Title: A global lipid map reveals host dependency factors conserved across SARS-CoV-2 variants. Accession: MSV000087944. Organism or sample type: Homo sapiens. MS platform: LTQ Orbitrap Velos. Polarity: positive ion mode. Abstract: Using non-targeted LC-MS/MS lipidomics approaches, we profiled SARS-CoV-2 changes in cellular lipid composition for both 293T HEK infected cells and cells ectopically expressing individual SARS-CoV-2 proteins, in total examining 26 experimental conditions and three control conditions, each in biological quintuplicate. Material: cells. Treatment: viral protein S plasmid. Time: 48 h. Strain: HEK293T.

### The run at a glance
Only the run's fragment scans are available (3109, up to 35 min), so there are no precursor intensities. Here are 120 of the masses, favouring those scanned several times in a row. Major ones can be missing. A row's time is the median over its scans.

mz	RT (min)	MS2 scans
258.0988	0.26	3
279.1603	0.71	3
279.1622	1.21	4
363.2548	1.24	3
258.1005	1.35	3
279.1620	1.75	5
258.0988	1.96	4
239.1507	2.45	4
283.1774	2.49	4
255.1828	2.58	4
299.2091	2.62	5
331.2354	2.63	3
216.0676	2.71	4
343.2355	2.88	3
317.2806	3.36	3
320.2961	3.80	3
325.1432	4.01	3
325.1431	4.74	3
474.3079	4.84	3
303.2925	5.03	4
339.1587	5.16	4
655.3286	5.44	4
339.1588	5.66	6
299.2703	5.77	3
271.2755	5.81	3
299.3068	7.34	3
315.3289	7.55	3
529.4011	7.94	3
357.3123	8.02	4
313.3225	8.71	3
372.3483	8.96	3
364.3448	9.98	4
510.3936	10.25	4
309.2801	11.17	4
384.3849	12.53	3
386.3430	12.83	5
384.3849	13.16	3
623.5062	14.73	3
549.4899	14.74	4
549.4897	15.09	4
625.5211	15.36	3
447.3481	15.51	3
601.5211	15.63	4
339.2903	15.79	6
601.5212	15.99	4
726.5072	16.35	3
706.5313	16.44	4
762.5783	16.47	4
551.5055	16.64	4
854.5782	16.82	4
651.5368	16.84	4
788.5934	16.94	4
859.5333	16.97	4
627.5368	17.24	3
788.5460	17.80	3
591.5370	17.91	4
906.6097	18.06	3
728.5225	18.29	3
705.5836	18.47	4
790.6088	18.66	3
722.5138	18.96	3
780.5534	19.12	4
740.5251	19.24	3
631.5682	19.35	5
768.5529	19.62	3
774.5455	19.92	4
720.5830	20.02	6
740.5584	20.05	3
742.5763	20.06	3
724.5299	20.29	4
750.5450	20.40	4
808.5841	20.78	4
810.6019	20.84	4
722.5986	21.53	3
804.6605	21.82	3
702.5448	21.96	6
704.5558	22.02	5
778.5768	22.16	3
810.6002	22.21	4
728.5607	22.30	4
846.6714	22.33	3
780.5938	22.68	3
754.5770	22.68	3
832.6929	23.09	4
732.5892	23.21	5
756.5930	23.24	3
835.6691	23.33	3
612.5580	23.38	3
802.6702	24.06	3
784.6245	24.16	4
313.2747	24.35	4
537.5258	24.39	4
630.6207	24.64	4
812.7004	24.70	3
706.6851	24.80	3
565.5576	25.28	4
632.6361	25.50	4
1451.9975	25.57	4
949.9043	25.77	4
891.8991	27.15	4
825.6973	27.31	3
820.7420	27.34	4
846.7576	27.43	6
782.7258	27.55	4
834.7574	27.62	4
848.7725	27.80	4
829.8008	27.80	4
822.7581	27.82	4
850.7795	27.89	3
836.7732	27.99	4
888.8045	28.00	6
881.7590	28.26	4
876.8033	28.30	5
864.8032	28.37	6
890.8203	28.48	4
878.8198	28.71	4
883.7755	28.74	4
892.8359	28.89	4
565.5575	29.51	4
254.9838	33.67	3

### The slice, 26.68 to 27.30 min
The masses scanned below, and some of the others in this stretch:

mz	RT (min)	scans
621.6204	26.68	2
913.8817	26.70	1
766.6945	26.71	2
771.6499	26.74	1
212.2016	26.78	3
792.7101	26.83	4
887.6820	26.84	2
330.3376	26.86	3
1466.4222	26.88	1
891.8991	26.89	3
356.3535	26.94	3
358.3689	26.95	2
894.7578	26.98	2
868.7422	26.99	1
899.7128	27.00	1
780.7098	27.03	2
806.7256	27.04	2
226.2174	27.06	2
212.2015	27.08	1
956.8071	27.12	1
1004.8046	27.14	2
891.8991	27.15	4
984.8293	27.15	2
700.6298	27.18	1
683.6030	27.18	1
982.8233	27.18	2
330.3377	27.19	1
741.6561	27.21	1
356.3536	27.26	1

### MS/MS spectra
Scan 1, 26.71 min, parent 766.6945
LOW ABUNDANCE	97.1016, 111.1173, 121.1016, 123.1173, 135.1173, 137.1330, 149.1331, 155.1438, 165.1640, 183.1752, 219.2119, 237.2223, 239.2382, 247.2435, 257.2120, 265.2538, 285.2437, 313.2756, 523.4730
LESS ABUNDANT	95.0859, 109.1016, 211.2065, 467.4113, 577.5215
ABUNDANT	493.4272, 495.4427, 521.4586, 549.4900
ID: [M+NH4]+ of TG 44:1, C47H88O6 (rule-based lipid annotation).
Annotated peaks:
  577.5215 C37H69O4+
  549.4900 C35H65O4+
  523.4730 C33H63O4+
  521.4586 C33H61O4+
  495.4427 C31H59O4+
  493.4272 C31H57O4+
  467.4113 C29H55O4+
  265.2538 C18H33O+
  239.2382 C16H31O+
  237.2223 C16H29O+
  219.2119 C16H27+
  211.2065 C14H27O+
  183.1752 C12H23O+
  155.1438 C10H19O+
  137.1330 C10H17+
  135.1173 C10H15+
  123.1173 C9H15+
  121.1016 C9H13+
  111.1173 C8H15+
  109.1016 C8H13+
  97.1016 C7H13+
  95.0859 C7H11+

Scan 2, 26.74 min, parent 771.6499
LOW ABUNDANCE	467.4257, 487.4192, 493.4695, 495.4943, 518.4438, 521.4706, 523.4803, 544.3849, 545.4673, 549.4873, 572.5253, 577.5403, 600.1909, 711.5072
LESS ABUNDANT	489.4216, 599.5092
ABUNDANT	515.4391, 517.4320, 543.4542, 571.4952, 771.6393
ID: Comes out with scan 1, and together they fit one molecule, C47H88O6, as [M+NH4]+ there and [M+Na]+ here. So this ion is probably C47H88NaO6+.

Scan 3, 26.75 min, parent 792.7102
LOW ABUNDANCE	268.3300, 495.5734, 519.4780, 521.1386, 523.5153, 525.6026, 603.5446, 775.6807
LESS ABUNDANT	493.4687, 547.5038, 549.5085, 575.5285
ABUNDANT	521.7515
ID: Best ion formula, uncertain: C49H94NO6+. Much of the strong signal is not assigned to this ion.

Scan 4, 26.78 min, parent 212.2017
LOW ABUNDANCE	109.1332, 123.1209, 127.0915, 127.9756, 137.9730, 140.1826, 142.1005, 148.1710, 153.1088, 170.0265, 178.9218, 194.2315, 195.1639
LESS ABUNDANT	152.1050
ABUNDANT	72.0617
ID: Ion formula C13H26NO+; adduct and structure open. A better scan would help confirm this. Much of the strong signal is not assigned to this ion.

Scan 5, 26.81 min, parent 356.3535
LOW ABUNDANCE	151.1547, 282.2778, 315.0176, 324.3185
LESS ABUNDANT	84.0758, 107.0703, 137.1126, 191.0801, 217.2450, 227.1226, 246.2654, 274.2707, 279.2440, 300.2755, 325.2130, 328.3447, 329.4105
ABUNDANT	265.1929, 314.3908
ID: Ion formula C22H46NO2+; adduct and structure open. Much of the strong signal is not assigned to this ion.

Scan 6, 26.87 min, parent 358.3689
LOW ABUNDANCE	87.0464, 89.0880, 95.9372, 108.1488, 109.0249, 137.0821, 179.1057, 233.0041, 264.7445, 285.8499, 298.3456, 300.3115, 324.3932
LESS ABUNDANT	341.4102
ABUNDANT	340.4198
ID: Best ion formula, uncertain: C22H48NO2+. Much of the strong signal is not assigned to this ion.

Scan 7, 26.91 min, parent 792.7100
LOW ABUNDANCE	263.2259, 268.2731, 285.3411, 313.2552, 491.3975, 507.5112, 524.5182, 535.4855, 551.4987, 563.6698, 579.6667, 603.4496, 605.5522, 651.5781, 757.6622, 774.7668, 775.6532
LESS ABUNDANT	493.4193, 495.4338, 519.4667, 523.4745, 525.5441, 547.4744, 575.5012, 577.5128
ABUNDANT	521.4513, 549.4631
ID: Ion formula C49H94NO6+; adduct and structure open.

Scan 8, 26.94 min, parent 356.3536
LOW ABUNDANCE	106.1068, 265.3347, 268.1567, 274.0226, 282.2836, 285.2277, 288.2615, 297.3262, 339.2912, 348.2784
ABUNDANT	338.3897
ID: Best ion formula, uncertain: C22H46NO2+. Much of the strong signal is not assigned to this ion.

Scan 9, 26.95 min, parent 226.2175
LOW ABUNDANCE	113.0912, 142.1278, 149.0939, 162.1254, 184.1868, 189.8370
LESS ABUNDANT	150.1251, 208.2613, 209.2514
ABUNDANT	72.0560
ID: Best ion formula, uncertain: C14H28NO+. A better scan would help confirm this. Much of the strong signal is not assigned to this ion.

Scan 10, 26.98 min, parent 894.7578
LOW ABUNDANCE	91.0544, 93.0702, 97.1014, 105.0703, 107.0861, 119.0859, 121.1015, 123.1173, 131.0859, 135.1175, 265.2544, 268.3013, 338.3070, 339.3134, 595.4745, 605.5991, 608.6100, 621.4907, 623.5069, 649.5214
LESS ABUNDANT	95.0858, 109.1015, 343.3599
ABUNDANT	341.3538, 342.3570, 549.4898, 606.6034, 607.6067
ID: triacylglycerol; TG 54:7; C57H96O6; [M+NH4]+.
Annotated peaks:
  649.5214 C43H69O4+
  623.5069 C41H67O4+
  621.4907 C41H65O4+
  607.6067 C40H79O3+
  595.4745 C39H63O4+
  549.4898 C35H65O4+
  338.3070 C21H40NO2+
  268.3013 C18H38N+
  265.2544 C18H33O+
  135.1175 C10H15+
  131.0859 C10H11+
  123.1173 C9H15+
  121.1015 C9H13+
  119.0859 C9H11+
  109.1015 C8H13+
  107.0861 C8H11+
  105.0703 C8H9+
  97.1014 C7H13+
  95.0858 C7H11+
  93.0702 C7H9+
  91.0544 C7H7+

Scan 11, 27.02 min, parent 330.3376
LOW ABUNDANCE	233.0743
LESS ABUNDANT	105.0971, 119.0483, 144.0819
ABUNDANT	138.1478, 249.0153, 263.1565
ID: Best ion formula, uncertain: C20H44NO2+. Much of the strong signal is not assigned to this ion.

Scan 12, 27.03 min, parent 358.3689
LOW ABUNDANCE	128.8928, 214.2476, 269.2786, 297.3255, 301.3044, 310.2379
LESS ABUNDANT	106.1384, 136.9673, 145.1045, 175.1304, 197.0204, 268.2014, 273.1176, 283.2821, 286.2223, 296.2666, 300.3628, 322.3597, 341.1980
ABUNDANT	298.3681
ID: Best ion formula, uncertain: C22H48NO2+.

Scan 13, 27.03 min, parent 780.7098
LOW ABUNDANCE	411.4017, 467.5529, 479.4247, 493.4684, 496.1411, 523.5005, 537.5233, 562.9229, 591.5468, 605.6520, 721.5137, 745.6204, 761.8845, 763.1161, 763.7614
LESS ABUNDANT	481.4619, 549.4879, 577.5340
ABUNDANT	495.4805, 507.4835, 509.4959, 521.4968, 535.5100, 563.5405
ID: Best ion formula, uncertain: C48H94NO6+.
Annotated peaks:
  563.5405 C37H71O3+
  535.5100 C35H67O3+
  521.4968 C34H65O3+
  509.4959 C33H65O3+
  495.4805 C32H63O3+
  481.4619 C31H61O3+

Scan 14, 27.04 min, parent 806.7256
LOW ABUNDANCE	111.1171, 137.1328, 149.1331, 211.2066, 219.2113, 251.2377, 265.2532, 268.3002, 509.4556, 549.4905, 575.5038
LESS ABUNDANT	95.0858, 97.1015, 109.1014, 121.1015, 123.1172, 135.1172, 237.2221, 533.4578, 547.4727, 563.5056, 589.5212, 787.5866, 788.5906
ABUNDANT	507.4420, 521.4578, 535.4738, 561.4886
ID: Lipid: TG 47:2 (C50H92O6, [M+NH4]+).
Annotated peaks:
  589.5212 C38H69O4+
  575.5038 C37H67O4+
  563.5056 C36H67O4+
  561.4886 C36H65O4+
  549.4905 C35H65O4+
  547.4727 C35H63O4+
  535.4738 C34H63O4+
  533.4578 C34H61O4+
  521.4578 C33H61O4+
  507.4420 C32H59O4+
  268.3002 C18H38N+
  265.2532 C18H33O+
  251.2377 C17H31O+
  237.2221 C16H29O+
  219.2113 C16H27+
  211.2066 C14H27O+
  149.1331 C11H17+
  137.1328 C10H17+
  135.1172 C10H15+
  123.1172 C9H15+
  121.1015 C9H13+
  111.1171 C8H15+
  109.1014 C8H13+
  97.1015 C7H13+
  95.0858 C7H11+

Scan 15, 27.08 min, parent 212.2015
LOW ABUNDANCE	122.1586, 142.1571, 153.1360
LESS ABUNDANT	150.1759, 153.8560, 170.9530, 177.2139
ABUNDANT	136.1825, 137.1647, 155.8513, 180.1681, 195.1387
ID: Best ion formula, uncertain: C13H26NO+. Much of the strong signal is not assigned to this ion.

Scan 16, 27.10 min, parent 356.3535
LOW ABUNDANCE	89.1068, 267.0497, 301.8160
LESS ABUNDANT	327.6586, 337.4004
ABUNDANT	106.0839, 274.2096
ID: Best ion formula, uncertain: C22H46NO2+. Much of the strong signal is not assigned to this ion.

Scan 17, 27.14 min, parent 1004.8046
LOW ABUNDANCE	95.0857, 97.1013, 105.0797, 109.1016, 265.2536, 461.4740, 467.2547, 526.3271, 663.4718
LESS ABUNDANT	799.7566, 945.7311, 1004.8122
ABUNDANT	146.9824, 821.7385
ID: Likely formula C58H112NO8P ([M+Na]+, ion C58H112NNaO8P+). (p = 0.96). Likely class: Glycerophospholipids.
Annotated peaks:
  1004.8122 C58H112NNaO8P+ precursor
  945.7311 C55H103NaO8P+
  467.2547 C23H41NaO6P+
  146.9824 C2H5NaO4P+

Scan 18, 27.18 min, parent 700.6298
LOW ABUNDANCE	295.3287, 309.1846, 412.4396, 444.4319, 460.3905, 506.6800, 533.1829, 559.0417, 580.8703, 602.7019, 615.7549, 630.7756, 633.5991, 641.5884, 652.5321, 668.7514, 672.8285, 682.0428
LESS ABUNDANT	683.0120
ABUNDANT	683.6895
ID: Best ion formula, uncertain: C42H86NO4S+. A better scan would help confirm this. Much of the strong signal is not assigned to this ion.

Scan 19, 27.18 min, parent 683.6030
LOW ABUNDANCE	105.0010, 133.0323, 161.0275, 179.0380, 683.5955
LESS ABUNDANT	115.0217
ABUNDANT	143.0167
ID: Best ion formula, uncertain: C42H83O4S+. (p = 0.76).
Annotated peaks:
  683.5955 C42H83O4S+ precursor
  161.0275 C6H9O3S+
  143.0167 C6H7O2S+
  115.0217 C5H7OS+

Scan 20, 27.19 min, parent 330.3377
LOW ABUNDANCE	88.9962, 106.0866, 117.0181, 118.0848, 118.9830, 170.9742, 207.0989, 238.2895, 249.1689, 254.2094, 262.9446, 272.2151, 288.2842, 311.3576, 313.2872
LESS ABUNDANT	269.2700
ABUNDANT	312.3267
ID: Ion formula C20H44NO2+; adduct and structure open. (p = 0.98).
Annotated peaks:
  312.3267 C20H42NO+
  106.0866 C4H12NO2+

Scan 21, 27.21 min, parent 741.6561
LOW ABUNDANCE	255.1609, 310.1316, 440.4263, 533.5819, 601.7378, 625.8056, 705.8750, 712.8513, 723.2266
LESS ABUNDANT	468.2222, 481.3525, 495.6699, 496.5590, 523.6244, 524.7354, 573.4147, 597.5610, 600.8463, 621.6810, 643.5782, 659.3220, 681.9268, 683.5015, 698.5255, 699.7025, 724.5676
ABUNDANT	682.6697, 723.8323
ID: Best ion formula, uncertain: C44H89N2O4S+. This ion alone may not settle the call.

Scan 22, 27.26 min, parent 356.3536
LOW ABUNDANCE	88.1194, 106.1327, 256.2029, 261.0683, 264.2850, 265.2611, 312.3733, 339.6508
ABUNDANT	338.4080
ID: Ion formula C22H46NO2+; adduct and structure open. Much of the strong signal is not assigned to this ion.

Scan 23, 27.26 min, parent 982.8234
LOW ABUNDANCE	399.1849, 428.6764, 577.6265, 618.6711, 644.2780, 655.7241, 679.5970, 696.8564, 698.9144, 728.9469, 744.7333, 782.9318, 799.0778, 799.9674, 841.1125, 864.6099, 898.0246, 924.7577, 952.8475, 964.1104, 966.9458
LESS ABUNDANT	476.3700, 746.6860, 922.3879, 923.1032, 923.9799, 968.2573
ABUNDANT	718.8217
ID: Comes out with scan 17, and the two masses fit one molecule, C58H112NO8P, as [M+Na]+ there and [M+H]+ here. That would make the ion C58H113NO8P+.

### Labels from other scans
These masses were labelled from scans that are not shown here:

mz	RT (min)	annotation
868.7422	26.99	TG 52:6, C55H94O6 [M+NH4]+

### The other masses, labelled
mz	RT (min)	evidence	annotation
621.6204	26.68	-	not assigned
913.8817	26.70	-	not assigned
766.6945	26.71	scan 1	TG 44:1, C47H88O6 [M+NH4]+
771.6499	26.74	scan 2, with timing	probably [M+Na]+ of the molecule that gives 766.6945 (TG 44:1)
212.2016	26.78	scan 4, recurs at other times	probably C13H26NO+ (the spectrum may be mixed) (perhaps background, or a peak's tail)
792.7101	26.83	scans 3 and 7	tentatively C49H94NO6+ (the spectrum may be mixed)
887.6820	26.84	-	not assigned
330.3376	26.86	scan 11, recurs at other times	tentatively C20H44NO2+ (the spectrum may be mixed) (perhaps background, or a peak's tail)
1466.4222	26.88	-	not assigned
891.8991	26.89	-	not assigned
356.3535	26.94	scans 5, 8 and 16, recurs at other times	probably C22H46NO2+ (the spectrum may be mixed) (perhaps background, or a peak's tail)
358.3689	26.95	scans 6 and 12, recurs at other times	tentatively C22H48NO2+ (the spectrum may be mixed) (perhaps background, or a peak's tail)
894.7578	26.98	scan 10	TG 54:7, C57H96O6 [M+NH4]+
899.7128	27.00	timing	probably [M+Na]+ of the molecule that gives 894.7578 (TG 54:7)
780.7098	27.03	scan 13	tentatively C48H94NO6+
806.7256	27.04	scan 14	TG 47:2, C50H92O6 [M+NH4]+
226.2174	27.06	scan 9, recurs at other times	tentatively C14H28NO+ (the spectrum may be mixed) (perhaps background, or a peak's tail)
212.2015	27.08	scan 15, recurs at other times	tentatively C13H26NO+ (the spectrum may be mixed) (perhaps background, or a peak's tail)
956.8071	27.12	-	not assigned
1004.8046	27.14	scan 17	probably C58H112NO8P [M+Na]+
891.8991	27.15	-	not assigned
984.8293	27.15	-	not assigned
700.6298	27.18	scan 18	tentatively C42H86NO4S+ (the spectrum may be mixed)
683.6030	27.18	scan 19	tentatively C42H83O4S+
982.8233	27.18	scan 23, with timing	probably [M+H]+ of the molecule that gives 1004.8046 (C58H112NO8P)
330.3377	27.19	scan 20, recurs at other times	C20H44NO2+ (perhaps background, or a peak's tail)
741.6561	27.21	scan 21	tentatively C44H89N2O4S+
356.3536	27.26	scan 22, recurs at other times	probably C22H46NO2+ (the spectrum may be mixed) (perhaps background, or a peak's tail)

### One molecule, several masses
- At 26.71 min, 2 masses probably come from one molecule, TG 44:1 (C47H88O6): 766.6945 [M+NH4]+ and 771.6499 [M+Na]+.
- At 26.98 min, 2 masses probably come from one molecule, TG 54:7 (C57H96O6): 894.7578 [M+NH4]+ and 899.7128 [M+Na]+.
- At 27.14 min, 2 masses probably come from one molecule, C58H112NO8P: 1004.8046 [M+Na]+ and 982.8233 [M+H]+.